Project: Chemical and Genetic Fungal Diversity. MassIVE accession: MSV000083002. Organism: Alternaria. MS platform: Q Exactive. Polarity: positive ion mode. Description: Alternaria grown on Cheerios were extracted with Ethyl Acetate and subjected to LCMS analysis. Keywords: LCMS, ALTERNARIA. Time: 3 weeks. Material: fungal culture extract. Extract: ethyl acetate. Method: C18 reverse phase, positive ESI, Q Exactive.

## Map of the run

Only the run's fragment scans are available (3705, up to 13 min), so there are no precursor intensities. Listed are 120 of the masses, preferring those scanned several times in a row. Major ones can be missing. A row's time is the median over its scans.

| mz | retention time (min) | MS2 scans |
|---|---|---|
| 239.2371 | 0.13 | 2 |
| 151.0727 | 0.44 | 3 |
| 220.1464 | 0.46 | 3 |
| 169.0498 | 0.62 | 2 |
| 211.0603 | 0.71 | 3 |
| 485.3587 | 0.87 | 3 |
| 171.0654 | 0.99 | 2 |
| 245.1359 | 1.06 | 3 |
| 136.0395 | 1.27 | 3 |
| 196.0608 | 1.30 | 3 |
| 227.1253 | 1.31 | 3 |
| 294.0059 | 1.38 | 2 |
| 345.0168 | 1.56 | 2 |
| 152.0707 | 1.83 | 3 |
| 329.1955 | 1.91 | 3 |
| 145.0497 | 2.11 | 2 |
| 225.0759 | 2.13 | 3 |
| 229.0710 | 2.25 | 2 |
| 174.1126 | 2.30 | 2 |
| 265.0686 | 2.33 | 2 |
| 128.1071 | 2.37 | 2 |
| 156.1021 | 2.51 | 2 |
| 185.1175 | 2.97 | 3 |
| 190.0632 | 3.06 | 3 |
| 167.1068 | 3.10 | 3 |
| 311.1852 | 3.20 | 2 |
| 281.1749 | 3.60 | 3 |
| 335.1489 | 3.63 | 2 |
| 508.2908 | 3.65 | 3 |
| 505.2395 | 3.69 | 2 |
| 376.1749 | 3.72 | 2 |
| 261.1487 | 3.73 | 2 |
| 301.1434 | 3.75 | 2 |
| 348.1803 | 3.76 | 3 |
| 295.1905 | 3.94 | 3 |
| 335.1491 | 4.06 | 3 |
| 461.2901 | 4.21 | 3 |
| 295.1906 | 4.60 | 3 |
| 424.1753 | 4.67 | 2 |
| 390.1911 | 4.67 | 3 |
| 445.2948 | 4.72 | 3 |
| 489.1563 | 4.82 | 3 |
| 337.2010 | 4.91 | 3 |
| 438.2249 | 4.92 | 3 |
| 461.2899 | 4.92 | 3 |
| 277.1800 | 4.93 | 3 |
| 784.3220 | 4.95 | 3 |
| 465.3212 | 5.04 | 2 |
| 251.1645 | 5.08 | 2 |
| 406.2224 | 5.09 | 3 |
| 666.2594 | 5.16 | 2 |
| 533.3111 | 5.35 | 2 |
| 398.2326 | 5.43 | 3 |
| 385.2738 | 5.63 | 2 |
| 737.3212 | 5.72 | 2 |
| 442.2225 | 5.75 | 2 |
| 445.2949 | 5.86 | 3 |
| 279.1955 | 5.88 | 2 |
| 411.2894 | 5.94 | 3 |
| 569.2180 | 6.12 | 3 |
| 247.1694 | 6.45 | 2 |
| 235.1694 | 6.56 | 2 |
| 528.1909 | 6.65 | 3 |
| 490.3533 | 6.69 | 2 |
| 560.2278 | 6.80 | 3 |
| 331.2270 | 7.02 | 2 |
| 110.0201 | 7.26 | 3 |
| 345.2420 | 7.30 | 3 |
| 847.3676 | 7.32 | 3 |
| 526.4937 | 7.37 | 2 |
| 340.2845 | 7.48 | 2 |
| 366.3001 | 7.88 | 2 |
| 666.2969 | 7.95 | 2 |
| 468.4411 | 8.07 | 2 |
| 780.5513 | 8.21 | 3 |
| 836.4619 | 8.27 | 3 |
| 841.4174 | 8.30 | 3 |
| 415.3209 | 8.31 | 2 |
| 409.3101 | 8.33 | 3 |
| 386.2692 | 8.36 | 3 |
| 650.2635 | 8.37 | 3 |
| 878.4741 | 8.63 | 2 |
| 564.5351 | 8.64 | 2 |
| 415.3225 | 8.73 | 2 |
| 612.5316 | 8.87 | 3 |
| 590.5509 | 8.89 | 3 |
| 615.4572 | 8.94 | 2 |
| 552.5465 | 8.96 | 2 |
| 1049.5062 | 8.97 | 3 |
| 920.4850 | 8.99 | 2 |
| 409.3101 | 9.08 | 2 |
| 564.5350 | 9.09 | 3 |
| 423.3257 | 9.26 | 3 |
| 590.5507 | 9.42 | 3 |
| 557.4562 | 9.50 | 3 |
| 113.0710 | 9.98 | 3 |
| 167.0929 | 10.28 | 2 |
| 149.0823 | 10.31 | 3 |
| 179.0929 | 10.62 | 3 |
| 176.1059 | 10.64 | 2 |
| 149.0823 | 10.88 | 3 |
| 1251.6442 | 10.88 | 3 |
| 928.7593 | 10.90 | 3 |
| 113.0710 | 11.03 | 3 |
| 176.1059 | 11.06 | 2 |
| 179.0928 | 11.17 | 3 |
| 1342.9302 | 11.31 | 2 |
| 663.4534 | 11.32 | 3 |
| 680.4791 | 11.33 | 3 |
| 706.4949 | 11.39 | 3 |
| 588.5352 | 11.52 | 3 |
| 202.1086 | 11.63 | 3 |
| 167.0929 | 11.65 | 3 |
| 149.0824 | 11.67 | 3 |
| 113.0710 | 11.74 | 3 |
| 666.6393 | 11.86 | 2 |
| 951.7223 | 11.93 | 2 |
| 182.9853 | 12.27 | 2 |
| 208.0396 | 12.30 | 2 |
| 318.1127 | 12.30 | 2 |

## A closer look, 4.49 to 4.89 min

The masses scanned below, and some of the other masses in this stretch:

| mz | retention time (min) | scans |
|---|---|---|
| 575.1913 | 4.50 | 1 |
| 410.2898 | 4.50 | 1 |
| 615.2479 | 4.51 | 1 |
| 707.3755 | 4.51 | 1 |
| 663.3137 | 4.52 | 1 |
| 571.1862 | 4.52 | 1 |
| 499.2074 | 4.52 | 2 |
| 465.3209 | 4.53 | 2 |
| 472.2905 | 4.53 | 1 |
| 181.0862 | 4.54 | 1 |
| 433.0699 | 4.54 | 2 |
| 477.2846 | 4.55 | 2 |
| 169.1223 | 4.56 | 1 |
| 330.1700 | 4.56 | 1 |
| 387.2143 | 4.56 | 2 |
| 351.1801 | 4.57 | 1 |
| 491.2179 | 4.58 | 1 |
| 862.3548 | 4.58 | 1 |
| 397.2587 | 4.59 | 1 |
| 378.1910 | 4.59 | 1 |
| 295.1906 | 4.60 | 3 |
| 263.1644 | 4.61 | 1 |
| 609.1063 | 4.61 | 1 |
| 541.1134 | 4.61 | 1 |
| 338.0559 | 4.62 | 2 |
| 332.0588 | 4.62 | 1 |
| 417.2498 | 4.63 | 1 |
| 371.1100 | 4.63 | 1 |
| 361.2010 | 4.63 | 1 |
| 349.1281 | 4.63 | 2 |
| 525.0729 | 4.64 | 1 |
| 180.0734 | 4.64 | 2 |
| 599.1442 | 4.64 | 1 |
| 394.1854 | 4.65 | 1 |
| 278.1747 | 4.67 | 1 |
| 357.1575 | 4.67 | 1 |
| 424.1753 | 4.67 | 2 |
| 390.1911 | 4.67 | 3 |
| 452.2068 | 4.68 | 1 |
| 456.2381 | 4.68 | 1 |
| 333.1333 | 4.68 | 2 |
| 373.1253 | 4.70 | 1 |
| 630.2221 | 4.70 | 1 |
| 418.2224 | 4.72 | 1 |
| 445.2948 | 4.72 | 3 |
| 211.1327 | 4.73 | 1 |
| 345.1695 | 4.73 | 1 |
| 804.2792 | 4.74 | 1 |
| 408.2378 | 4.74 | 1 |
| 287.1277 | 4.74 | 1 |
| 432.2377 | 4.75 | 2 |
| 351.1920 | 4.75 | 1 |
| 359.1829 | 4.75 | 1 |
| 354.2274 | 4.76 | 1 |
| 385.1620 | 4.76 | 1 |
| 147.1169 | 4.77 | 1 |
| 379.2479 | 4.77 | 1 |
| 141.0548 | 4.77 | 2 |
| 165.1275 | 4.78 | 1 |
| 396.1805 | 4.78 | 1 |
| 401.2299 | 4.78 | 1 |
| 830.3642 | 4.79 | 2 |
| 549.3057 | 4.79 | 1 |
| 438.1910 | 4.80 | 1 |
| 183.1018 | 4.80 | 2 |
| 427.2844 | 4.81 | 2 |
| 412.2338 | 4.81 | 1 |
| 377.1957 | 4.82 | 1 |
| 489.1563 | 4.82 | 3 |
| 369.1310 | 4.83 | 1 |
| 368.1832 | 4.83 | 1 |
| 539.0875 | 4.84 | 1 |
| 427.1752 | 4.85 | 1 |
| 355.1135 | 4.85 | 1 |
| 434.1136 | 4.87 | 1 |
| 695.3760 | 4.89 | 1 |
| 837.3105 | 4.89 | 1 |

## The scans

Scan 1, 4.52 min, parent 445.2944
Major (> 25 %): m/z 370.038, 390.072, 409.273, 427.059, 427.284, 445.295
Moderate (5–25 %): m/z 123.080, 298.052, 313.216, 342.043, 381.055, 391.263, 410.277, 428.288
Ion C27H41O5+, likely [M+H]+ of C27H40O5; structure open. Confidence 0.78.
Assigned peaks:
- 123.080 C8H11O+
- 313.216 C21H29O2+
- 391.263 C27H35O2+ (loss of 3 H2O)
- 409.273 C27H37O3+ (loss of 2 H2O)
- 427.284 C27H39O4+ (loss of H2O)
- 445.295 C27H41O5+ precursor

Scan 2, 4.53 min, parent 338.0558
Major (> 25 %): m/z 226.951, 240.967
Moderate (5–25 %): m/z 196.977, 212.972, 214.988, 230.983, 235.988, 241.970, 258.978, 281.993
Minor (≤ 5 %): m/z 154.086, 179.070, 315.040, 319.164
Reads as inorganic or metal-containing ion. Confidence 0.80.

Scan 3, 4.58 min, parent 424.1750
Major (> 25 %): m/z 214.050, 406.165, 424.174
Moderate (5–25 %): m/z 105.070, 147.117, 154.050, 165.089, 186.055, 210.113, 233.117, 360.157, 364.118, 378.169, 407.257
Ion C24H26NO6+, likely [M+H]+ of C24H25NO6; structure open. Confidence 0.92.
Ranked candidates for C24H25NO6 [M+H]+:
- CC1C=CC2CC(C(=O)O)CCC2C1C(=O)C1=C(O)C(=Cc2ccc(O)cc2)NC1=O (in silico): 0.13
- CC1C=CC2CC(C(=O)O)CCC2C1C(=O)c1c(O)c(-c2ccc(O)cc2)c[nH]c1=O (in silico): 0.03
- something else: 0.84
Assigned peaks:
- 105.070 C8H9+
- 147.117 C11H15+
- 154.050 C7H8NO3+
- 186.055 C11H8NO2+
- 210.113 C11H16NO3+
- 214.050 C12H8NO3+
- 233.117 C14H17O3+
- 360.157 C20H24O6+•
- 364.118 C21H18NO5+ (loss of C3H8O)
- 378.169 C23H24NO4+ (loss of CH2O2)
- 406.165 C24H24NO5+ (loss of H2O)
- 424.174 C24H26NO6+ precursor

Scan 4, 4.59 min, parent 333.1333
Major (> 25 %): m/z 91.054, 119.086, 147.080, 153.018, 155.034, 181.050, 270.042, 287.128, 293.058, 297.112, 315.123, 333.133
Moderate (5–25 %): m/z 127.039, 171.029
The ion is C18H21O6+. Confidence 1.00.
Assigned peaks:
- 91.054 C7H7+
- 119.086 C9H11+
- 127.039 C6H7O3+
- 147.080 C10H11O+
- 153.018 C7H5O4+
- 155.034 C7H7O4+
- 171.029 C7H7O5+
- 181.050 C9H9O4+
- 287.128 C17H19O4+ (loss of CH2O2)
- 297.112 C18H17O4+ (loss of 2 H2O)
- 315.123 C18H19O5+ (loss of H2O)
- 333.133 C18H21O6+ precursor

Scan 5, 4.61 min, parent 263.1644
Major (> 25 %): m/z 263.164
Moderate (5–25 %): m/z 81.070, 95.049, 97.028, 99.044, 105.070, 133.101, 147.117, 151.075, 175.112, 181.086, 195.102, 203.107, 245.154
Ion C16H23O3+, likely [M+H]+ of C16H22O3; structure open. Confidence 0.87.
Assigned peaks:
- 81.070 C6H9+
- 95.049 C6H7O+
- 97.028 C5H5O2+
- 99.044 C5H7O2+
- 105.070 C8H9+
- 133.101 C10H13+
- 147.117 C11H15+
- 151.075 C9H11O2+
- 175.112 C12H15O+ (loss of C4H8O2)
- 181.086 C10H13O3+ (loss of C6H10)
- 195.102 C11H15O3+ (loss of C5H8)
- 203.107 C13H15O2+ (loss of C3H8O)
- 245.154 C16H21O2+ (loss of H2O)
- 263.164 C16H23O3+ precursor

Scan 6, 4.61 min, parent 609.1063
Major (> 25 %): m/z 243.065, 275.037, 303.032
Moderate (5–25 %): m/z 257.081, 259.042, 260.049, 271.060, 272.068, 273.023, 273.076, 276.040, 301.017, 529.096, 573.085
Best ion formula, uncertain: C30H25O12S+. A better scan would help confirm this. Confidence 0.77.
Assigned peaks:
- 243.065 C14H11O4+
- 257.081 C15H13O4+
- 259.042 C14H11O3S+
- 271.060 C15H11O5+
- 272.068 C15H12O5+•
- 273.023 C14H9O4S+
- 273.076 C15H13O5+
- 275.037 C14H11O4S+
- 301.017 C15H9O5S+
- 303.032 C15H11O5S+
- 529.096 C29H21O8S+ (loss of CH4O4)
- 573.085 C30H21O10S+ (loss of 2 H2O)

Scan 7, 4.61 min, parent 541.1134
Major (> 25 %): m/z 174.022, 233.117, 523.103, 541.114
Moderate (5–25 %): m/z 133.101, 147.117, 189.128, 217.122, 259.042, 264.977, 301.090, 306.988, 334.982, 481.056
Best ion formula, uncertain: C30H21O10+. Another ion of the same compound would help confirm this.

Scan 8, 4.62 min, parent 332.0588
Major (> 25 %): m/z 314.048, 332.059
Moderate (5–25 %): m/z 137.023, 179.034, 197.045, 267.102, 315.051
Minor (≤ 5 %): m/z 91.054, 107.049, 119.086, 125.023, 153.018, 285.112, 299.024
Best ion formula, uncertain: C16H14NO5S+. Confidence 0.51.
Ranked candidates for C16H13NO5S [M+H]+:
- Altenusinoide B, COc1cc(O)c(C(=O)O)c(-c2cc(O)c3ncsc3c2C)c1: 0.15
- Altenusinoide A, COc1cc(O)c(C(=O)O)c(-c2c(C)cc(O)c3ncsc23)c1: 0.10
- something else: 0.75
Assigned peaks:
- 107.049 C7H7O+
- 137.023 C7H5O3+
- 179.034 C9H7O4+
- 197.045 C9H9O5+
- 314.048 C16H12NO4S+ (loss of H2O)
- 332.059 C16H14NO5S+ precursor

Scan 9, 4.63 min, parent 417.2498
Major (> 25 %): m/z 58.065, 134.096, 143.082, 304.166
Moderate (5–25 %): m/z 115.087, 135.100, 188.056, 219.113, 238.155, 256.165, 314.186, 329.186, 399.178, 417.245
Ion C22H33N4O4+, likely [M+H]+ of C22H32N4O4; structure open. Confidence 0.99. Likely class: Carboxylic acids and derivatives.
Ranked candidates for C22H32N4O4 [M+H]+:
- CC(C)CC1N=C(O)C(C)N(C)C(=O)CN=C(O)C(Cc2ccccc2)N(C)C1=O: 0.14
- CC(C)CC1NC(=O)C(Cc2ccccc2)N(C)C(=O)CNC(=O)C(C)N(C)C1=O (in silico): 0.03
- something else: 0.83
Assigned peaks:
- 58.065 C3H8N+
- 115.087 C5H11N2O+
- 134.096 C9H12N+
- 143.082 C6H11N2O2+
- 219.113 C12H15N2O2+
- 238.155 C12H20N3O2+
- 304.166 C16H22N3O3+
- 314.186 C18H24N3O2+
- 329.186 C19H25N2O3+ (loss of C3H8N2O)

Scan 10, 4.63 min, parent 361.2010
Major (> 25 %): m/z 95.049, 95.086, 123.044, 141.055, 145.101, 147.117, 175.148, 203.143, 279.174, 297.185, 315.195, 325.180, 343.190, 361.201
The ion is C21H29O5+. Confidence 1.00. Likely class: Prenol lipids.
Assigned peaks:
- 95.049 C6H7O+
- 95.086 C7H11+
- 123.044 C7H7O2+
- 141.055 C7H9O3+
- 145.101 C11H13+
- 147.117 C11H15+
- 175.148 C13H19+
- 203.143 C14H19O+
- 279.174 C20H23O+
- 297.185 C20H25O2+ (loss of CH2O2 + H2O)
- 315.195 C20H27O3+ (loss of CH2O2)
- 325.180 C21H25O3+ (loss of 2 H2O)
- 343.190 C21H27O4+ (loss of H2O)
- 361.201 C21H29O5+ precursor

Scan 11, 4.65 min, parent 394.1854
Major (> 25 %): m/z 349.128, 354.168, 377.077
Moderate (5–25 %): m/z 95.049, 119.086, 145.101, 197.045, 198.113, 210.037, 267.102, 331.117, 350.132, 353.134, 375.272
Ion C20H28NO7+, likely [M+NH4]+ of C20H24O7; structure open. Confidence 0.88.
Assigned peaks:
- 95.049 C6H7O+
- 119.086 C9H11+
- 145.101 C11H13+
- 197.045 C9H9O5+
- 198.113 C10H16NO3+
- 267.102 C17H15O3+
- 331.117 C18H19O6+
- 349.128 C18H21O7+ (loss of C2H7N)
- 354.168 C18H26O7+•

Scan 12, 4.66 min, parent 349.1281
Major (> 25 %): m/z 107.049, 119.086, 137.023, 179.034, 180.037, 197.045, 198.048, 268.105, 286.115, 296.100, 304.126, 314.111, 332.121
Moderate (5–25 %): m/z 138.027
The ion is C18H21O7+. A better scan would help confirm this.

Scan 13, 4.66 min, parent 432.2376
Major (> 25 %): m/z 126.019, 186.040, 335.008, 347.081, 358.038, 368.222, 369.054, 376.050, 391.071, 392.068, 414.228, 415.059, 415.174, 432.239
The ion is C24H34NO6+. A better scan would help confirm this. Much of the strong signal is not assigned to this ion.

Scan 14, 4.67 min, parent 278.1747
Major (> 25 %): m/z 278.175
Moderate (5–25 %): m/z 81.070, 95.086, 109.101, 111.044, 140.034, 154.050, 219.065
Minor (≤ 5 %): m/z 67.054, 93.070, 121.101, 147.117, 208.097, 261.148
Ion C16H24NO3+, likely [M+H]+ of C16H23NO3; structure open. Confidence 0.95.
Ranked candidates for C16H23NO3 [M+H]+:
- Cordypyridone B, C=CC1(C)CC(C)CC(C)C1c1c(O)ccn(O)c1=O: 0.17
- CC1CC(C)C2c3c(ccn(O)c3=O)OC(C)C2(C)C1: 0.08
- Asperpyridone A, COn1ccc2c(c1=O)C1C(C)CC(C)CC1C(C)O2: 0.04
- Hypocrellutin A, CC1CC(C)C2c3c(ccn(O)c3=O)OC(C)(C1)C2C: 0.04
- Methyl pyridoxatin, C=CC1CC(C)CC(C)C1c1c(O)ccn(OC)c1=O: 0.03
- something else: 0.64
Assigned peaks:
- 67.054 C5H7+
- 81.070 C6H9+
- 93.070 C7H9+
- 95.086 C7H11+
- 109.101 C8H13+
- 111.044 C6H7O2+
- 121.101 C9H13+
- 140.034 C6H6NO3+
- 147.117 C11H15+
- 154.050 C7H8NO3+
- 208.097 C11H14NO3+ (loss of C5H10)
- 278.175 C16H24NO3+ precursor

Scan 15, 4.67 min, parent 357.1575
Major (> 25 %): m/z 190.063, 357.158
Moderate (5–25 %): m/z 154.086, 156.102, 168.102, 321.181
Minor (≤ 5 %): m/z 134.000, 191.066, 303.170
Low-mass fragments fit 156.102 C8H14NO2+, 154.086 C8H12NO2+. Formula candidates: C16H26N2O5P+ 0.35.

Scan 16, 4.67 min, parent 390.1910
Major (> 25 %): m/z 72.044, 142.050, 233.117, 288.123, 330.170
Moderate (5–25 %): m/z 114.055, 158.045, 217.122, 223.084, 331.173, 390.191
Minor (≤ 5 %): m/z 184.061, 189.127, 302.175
Ion C21H28NO6+, likely [M+H]+ of C21H27NO6; structure open. Confidence 0.92.
Assigned peaks:
- 72.044 C3H6NO+
- 114.055 C5H8NO2+
- 142.050 C6H8NO3+
- 158.045 C6H8NO4+
- 184.061 C8H10NO4+
- 217.122 C14H17O2+
- 233.117 C14H17O3+
- 288.123 C16H18NO4+
- 302.175 C18H24NO3+ (loss of C3H4O3)
- 330.170 C19H24NO4+ (loss of C2H4O2)
- 390.191 C21H28NO6+ precursor

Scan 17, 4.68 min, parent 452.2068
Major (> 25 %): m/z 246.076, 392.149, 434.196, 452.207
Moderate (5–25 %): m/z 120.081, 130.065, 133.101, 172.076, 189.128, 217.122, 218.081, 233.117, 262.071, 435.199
The ion is C26H30NO6+. Confidence 0.97.
Assigned peaks:
- 120.081 C8H10N+
- 130.065 C9H8N+
- 133.101 C10H13+
- 172.076 C11H10NO+
- 189.128 C13H17O+
- 217.122 C14H17O2+
- 218.081 C12H12NO3+
- 233.117 C14H17O3+
- 246.076 C13H12NO4+
- 262.071 C13H12NO5+
- 392.149 C23H22NO5+ (loss of C3H8O)
- 434.196 C26H28NO5+ (loss of H2O)
- 452.207 C26H30NO6+ precursor

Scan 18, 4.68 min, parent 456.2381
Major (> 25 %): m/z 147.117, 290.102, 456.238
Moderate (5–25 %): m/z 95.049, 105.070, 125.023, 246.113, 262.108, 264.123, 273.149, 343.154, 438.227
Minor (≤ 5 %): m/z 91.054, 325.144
The ion is C26H34NO6+. Confidence 0.97.
Assigned peaks:
- 91.054 C7H7+
- 95.049 C6H7O+
- 105.070 C8H9+
- 125.023 C6H5O3+
- 147.117 C11H15+
- 246.113 C14H16NO3+
- 262.108 C14H16NO4+
- 264.123 C14H18NO4+
- 273.149 C17H21O3+
- 290.102 C15H16NO5+
- 325.144 C20H21O4+
- 343.154 C20H23O5+
- 438.227 C26H32NO5+ (loss of H2O)
- 456.238 C26H34NO6+ precursor

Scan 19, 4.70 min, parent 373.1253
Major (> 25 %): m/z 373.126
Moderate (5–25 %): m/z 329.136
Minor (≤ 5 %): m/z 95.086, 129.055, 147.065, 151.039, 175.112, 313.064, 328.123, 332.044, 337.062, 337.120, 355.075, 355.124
Best ion formula, uncertain: C18H22NaO7+. A better scan would help confirm this. Confidence 0.69.
Assigned peaks:
- 95.086 C7H11+
- 129.055 C6H9O3+
- 147.065 C6H11O4+
- 151.039 C8H7O3+
- 175.112 C12H15O+
- 329.136 C17H22NaO5+ (loss of CO2)
- 373.126 C18H22NaO7+ precursor

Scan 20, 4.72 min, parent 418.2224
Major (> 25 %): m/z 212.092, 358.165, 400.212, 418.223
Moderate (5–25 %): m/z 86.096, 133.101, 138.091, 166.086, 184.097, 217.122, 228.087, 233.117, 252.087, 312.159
The ion is C23H32NO6+. Confidence 1.00.
Assigned peaks:
- 86.096 C5H12N+
- 133.101 C10H13+
- 138.091 C8H12NO+
- 166.086 C9H12NO2+
- 184.097 C9H14NO3+
- 212.092 C10H14NO4+
- 217.122 C14H17O2+
- 228.087 C10H14NO5+
- 233.117 C14H17O3+
- 252.087 C12H14NO5+
- 312.159 C19H22NO3+
- 358.165 C20H24NO5+ (loss of C3H8O)
- 400.212 C23H30NO5+ (loss of H2O)
- 418.223 C23H32NO6+ precursor

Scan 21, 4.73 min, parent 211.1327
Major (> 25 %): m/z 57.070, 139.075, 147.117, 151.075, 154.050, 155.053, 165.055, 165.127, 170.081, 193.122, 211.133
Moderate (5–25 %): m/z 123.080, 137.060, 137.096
The ion is C12H19O3+. Confidence 1.00.
Assigned peaks:
- 57.070 C4H9+
- 123.080 C8H11O+ (loss of C4H8O2)
- 137.060 C8H9O2+ (loss of C4H10O)
- 137.096 C9H13O+ (loss of C3H6O2)
- 139.075 C8H11O2+ (loss of C4H8O)
- 147.117 C11H15+ (loss of CH2O2 + H2O)
- 151.075 C9H11O2+ (loss of C3H8O)
- 165.127 C11H17O+ (loss of CH2O2)
- 193.122 C12H17O2+ (loss of H2O)
- 211.133 C12H19O3+ precursor

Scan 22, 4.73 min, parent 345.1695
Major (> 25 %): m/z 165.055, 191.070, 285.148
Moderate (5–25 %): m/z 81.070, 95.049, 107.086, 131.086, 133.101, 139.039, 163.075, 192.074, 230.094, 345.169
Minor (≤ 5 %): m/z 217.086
The ion is C20H25O5+. Confidence 1.00.
Assigned peaks:
- 81.070 C6H9+
- 95.049 C6H7O+
- 107.086 C8H11+
- 131.086 C10H11+
- 133.101 C10H13+
- 139.039 C7H7O3+
- 163.075 C10H11O2+
- 165.055 C9H9O3+
- 191.070 C11H11O3+
- 217.086 C13H13O3+
- 285.148 C18H21O3+ (loss of C2H4O2)
- 345.169 C20H25O5+ precursor

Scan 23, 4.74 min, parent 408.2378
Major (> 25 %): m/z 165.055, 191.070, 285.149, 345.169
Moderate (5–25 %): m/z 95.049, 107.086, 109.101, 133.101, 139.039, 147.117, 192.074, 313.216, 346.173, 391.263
Ion C22H34NO6+, likely [M+NH4]+ of C22H30O6; structure open. Confidence 0.96.
Assigned peaks:
- 95.049 C6H7O+
- 107.086 C8H11+
- 109.101 C8H13+
- 133.101 C10H13+
- 139.039 C7H7O3+
- 147.117 C11H15+
- 165.055 C9H9O3+
- 191.070 C11H11O3+
- 313.216 C21H29O2+ (loss of CH5NO4)
- 345.169 C20H25O5+

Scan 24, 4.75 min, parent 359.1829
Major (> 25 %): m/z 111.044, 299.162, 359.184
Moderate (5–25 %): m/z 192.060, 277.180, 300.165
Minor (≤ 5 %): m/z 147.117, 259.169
Ion C19H28NaO5+, likely [M+Na]+ of C19H28O5; structure open. Confidence 0.97.
Ranked candidates for C19H28O5 [M+Na]+:
- C=C(C)C1CCC(C)C(=O)C1C(CCC=CC(=O)OC)OC(C)=O: 0.18
- something else: 0.82
Assigned peaks:
- 111.044 C6H7O2+
- 259.169 C17H23O2+
- 277.180 C17H25O3+ (loss of C2H3NaO2)
- 299.162 C17H24NaO3+ (loss of C2H4O2)
- 359.184 C19H28NaO5+ precursor

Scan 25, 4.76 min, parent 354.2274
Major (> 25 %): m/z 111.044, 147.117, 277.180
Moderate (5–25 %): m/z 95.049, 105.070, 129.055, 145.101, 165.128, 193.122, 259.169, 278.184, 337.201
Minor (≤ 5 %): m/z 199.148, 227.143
Elutes with scan 24, and together they fit one molecule, C19H28O5, as [M+Na]+ there and [M+NH4]+ here. The ion is then C19H32NO5+.
Assigned peaks:
- 95.049 C6H7O+
- 105.070 C8H9+
- 111.044 C6H7O2+
- 129.055 C6H9O3+
- 145.101 C11H13+
- 147.117 C11H15+
- 165.128 C11H17O+
- 193.122 C12H17O2+
- 259.169 C17H23O2+
- 277.180 C17H25O3+ (loss of C2H7NO2)
- 337.201 C19H29O5+ (loss of NH3)

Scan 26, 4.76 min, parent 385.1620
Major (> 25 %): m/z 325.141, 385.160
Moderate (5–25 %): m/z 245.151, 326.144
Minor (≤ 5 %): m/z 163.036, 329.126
Ion C20H26NaO6+, likely [M+Na]+ of C20H26O6; structure open. Confidence 0.96.
Ranked candidates for C20H26O6 [M+Na]+:
- CC(=O)OC1C=CC(=O)C2(CC(=O)OC2C=C(C)CCCC(C)C=O)C1: 0.14
- miliusane XIV/XV, C=C(C)C(O)CCC(C)=CC1OC(=O)CC12CC(OC(C)=O)C=CC2=O: 0.04
- something else: 0.82
Assigned peaks:
- 245.151 C14H22NaO2+
- 325.141 C18H22NaO4+ (loss of C2H4O2)
- 385.160 C20H26NaO6+ precursor

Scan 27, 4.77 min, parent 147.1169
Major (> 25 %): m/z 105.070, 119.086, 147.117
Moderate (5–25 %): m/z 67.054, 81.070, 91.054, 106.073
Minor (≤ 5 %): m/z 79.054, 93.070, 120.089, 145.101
The ion is C11H15+. Confidence 1.00.
Assigned peaks:
- 67.054 C5H7+ (loss of C6H8)
- 81.070 C6H9+ (loss of C5H6)
- 91.054 C7H7+ (loss of C4H8)
- 93.070 C7H9+ (loss of C4H6)
- 105.070 C8H9+ (loss of C3H6)
- 119.086 C9H11+ (loss of C2H4)
- 147.117 C11H15+ precursor

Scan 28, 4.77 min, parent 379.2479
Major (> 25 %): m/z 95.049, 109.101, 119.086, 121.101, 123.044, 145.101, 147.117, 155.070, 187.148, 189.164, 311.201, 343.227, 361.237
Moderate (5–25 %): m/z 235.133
The ion is C22H35O5+. Confidence 1.00. Likely class: Prenol lipids.
Assigned peaks:
- 95.049 C6H7O+
- 109.101 C8H13+
- 119.086 C9H11+
- 121.101 C9H13+
- 123.044 C7H7O2+
- 145.101 C11H13+
- 147.117 C11H15+
- 155.070 C8H11O3+
- 187.148 C14H19+
- 189.164 C14H21+
- 235.133 C14H19O3+
- 311.201 C21H27O2+
- 343.227 C22H31O3+ (loss of 2 H2O)
- 361.237 C22H33O4+ (loss of H2O)

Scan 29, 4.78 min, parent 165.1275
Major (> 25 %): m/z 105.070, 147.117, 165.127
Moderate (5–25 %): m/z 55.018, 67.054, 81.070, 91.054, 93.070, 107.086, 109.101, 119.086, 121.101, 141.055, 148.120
The ion is C11H17O+. Confidence 1.00. Likely class: Organooxygen compounds.
Assigned peaks:
- 55.018 C3H3O+
- 67.054 C5H7+ (loss of C6H10O)
- 81.070 C6H9+ (loss of C5H8O)
- 91.054 C7H7+ (loss of C4H10O)
- 93.070 C7H9+ (loss of C4H8O)
- 105.070 C8H9+ (loss of C3H8O)
- 107.086 C8H11+ (loss of C3H6O)
- 109.101 C8H13+ (loss of C3H4O)
- 119.086 C9H11+ (loss of C2H6O)
- 121.101 C9H13+ (loss of C2H4O)
- 147.117 C11H15+ (loss of H2O)
- 165.127 C11H17O+ precursor

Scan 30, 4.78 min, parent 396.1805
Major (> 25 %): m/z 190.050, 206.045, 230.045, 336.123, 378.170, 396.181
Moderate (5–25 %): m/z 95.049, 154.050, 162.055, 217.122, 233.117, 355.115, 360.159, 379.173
Ion C23H26NO5+, likely [M+H]+ of C23H25NO5; structure open. Confidence 0.77.
Assigned peaks:
- 95.049 C6H7O+
- 154.050 C7H8NO3+
- 162.055 C9H8NO2+
- 190.050 C10H8NO3+
- 206.045 C10H8NO4+
- 217.122 C14H17O2+
- 230.045 C12H8NO4+
- 233.117 C14H17O3+
- 336.123 C20H18NO4+ (loss of C3H8O)
- 360.159 C23H22NO3+ (loss of 2 H2O)
- 378.170 C23H24NO4+ (loss of H2O)
- 396.181 C23H26NO5+ precursor

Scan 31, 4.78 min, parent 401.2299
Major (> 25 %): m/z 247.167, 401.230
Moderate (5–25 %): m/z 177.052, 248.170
Ion C22H34NaO5+, likely [M+Na]+ of C22H34O5; structure open. Confidence 1.00. Likely class: Prenol lipids.
Ranked candidates for C22H34O5 [M+Na]+:
- Tricycloalternarene 7b, COC1CCC2=C(CC3C(C(C)CCC(O)C(C)(C)O)=CCC3(C)O2)C1=O: 0.09
- Tricycloalternarene 7a, COC1CCC(=O)C2=C1OC1(C)CC=C(C(C)CCC(O)C(C)(C)O)C1C2: 0.07
- something else: 0.84
Assigned peaks:
- 177.052 C8H10NaO3+
- 247.167 C14H24NaO2+
- 401.230 C22H34NaO5+ precursor

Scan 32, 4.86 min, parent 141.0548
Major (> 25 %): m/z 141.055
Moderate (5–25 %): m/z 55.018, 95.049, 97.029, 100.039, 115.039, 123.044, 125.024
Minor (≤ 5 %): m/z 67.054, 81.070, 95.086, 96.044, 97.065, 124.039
Ion C7H9O3+, likely [M+H]+ of C7H8O3; structure open. Confidence 0.93.
Assigned peaks:
- 55.018 C3H3O+ (loss of C4H6O2)
- 67.054 C5H7+ (loss of C2H2O3)
- 95.049 C6H7O+ (loss of CH2O2)
- 97.029 C5H5O2+ (loss of C2H4O)
- 97.065 C6H9O+ (loss of CO2)
- 115.039 C5H7O3+ (loss of C2H2)
- 123.044 C7H7O2+ (loss of H2O)
- 125.024 C6H5O3+ (loss of CH4)
- 141.055 C7H9O3+ precursor

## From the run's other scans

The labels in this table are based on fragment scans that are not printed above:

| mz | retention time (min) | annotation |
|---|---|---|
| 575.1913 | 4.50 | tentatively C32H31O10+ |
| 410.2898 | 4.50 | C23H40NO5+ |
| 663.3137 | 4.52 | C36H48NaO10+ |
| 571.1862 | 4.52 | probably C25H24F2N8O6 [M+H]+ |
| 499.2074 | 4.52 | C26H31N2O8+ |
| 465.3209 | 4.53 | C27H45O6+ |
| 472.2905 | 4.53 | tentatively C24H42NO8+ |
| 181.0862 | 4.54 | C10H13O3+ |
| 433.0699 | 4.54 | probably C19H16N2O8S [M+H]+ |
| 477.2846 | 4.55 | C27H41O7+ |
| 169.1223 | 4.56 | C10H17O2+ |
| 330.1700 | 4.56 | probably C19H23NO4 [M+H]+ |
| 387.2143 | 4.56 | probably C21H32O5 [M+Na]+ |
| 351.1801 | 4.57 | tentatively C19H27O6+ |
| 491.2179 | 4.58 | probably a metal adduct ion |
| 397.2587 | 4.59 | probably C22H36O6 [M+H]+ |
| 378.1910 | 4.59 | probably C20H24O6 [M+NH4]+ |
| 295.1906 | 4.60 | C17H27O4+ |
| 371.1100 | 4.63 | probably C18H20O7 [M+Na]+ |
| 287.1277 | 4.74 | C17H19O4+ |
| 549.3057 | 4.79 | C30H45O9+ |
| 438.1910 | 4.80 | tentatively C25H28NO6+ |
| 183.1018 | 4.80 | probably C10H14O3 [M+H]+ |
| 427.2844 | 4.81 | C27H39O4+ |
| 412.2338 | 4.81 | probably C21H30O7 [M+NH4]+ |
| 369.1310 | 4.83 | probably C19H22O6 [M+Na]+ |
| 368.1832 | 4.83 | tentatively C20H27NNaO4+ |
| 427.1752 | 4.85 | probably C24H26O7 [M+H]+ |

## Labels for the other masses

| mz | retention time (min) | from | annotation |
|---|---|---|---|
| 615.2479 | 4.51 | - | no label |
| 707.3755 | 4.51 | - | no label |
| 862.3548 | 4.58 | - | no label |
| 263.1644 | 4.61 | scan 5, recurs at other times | probably C16H22O3 [M+H]+ (perhaps background, or a peak's tail) |
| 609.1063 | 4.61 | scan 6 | tentatively C30H25O12S+ |
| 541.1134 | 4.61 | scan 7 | tentatively C30H21O10+ |
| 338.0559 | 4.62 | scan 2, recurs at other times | probably an inorganic or metal-containing ion (perhaps background, or a peak's tail) |
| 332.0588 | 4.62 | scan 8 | tentatively C16H14NO5S+ |
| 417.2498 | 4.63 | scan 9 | probably C22H32N4O4 [M+H]+ |
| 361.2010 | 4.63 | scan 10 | C21H29O5+ |
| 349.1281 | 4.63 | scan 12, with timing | probably [M+H]+ of the molecule that gives 371.1100 (C18H20O7) |
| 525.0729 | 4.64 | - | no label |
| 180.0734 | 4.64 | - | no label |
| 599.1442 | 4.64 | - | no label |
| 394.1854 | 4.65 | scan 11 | probably C20H24O7 [M+NH4]+ |
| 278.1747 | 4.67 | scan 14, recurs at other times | probably C16H23NO3 [M+H]+ (perhaps background, or a peak's tail) |
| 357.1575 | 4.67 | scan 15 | no label |
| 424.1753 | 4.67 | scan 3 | probably C24H25NO6 [M+H]+ |
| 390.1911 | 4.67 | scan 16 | probably C21H27NO6 [M+H]+ |
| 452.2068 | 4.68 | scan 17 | C26H30NO6+ |
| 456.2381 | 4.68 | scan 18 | C26H34NO6+ |
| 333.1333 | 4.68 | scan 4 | C18H21O6+ |
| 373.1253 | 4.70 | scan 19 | tentatively C18H22NaO7+ |
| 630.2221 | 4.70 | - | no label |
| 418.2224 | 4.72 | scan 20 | C23H32NO6+ |
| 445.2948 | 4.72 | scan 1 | probably C27H40O5 [M+H]+ |
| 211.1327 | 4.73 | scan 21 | C12H19O3+ |
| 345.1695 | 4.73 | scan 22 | C20H25O5+ |
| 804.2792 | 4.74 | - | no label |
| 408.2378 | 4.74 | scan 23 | probably C22H30O6 [M+NH4]+ |
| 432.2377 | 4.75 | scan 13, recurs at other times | probably C24H34NO6+ (the spectrum may be mixed) (perhaps background, or a peak's tail) |
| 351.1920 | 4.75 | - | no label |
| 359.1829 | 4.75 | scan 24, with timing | probably [M+Na]+ of the molecule that gives 354.2274 (C19H28O5) |
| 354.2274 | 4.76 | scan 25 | probably C19H28O5 [M+NH4]+ |
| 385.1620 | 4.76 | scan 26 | probably C20H26O6 [M+Na]+ |
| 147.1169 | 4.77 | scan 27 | C11H15+ |
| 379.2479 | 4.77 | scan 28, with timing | probably [M+H]+ of the molecule that gives 401.2299 (C22H34O5) |
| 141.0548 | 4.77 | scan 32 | probably C7H8O3 [M+H]+ |
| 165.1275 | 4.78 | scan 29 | C11H17O+ |
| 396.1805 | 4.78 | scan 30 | probably C23H25NO5 [M+H]+ |
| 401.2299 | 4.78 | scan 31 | probably C22H34O5 [M+Na]+ |
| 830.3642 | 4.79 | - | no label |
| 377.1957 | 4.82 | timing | probably [M+H-H2O]+ of the molecule that gives 412.2338 (C21H30O7) |
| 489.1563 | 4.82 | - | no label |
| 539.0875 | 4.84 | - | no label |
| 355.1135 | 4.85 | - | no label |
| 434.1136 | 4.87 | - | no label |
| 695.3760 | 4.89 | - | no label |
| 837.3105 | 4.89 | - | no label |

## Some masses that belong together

- At 4.63 min, 2 masses probably come from one molecule, C18H20O7: 371.1100 [M+Na]+ and 349.1281 [M+H]+.
- At 4.76 min, 2 masses probably come from one molecule, C19H28O5: 354.2274 [M+NH4]+ and 359.1829 [M+Na]+.
- At 4.78 min, 2 masses probably come from one molecule, C22H34O5: 401.2299 [M+Na]+ and 379.2479 [M+H]+.
- At 4.81 min, 2 masses probably come from one molecule, C21H30O7: 412.2338 [M+NH4]+ and 377.1957 [M+H-H2O]+.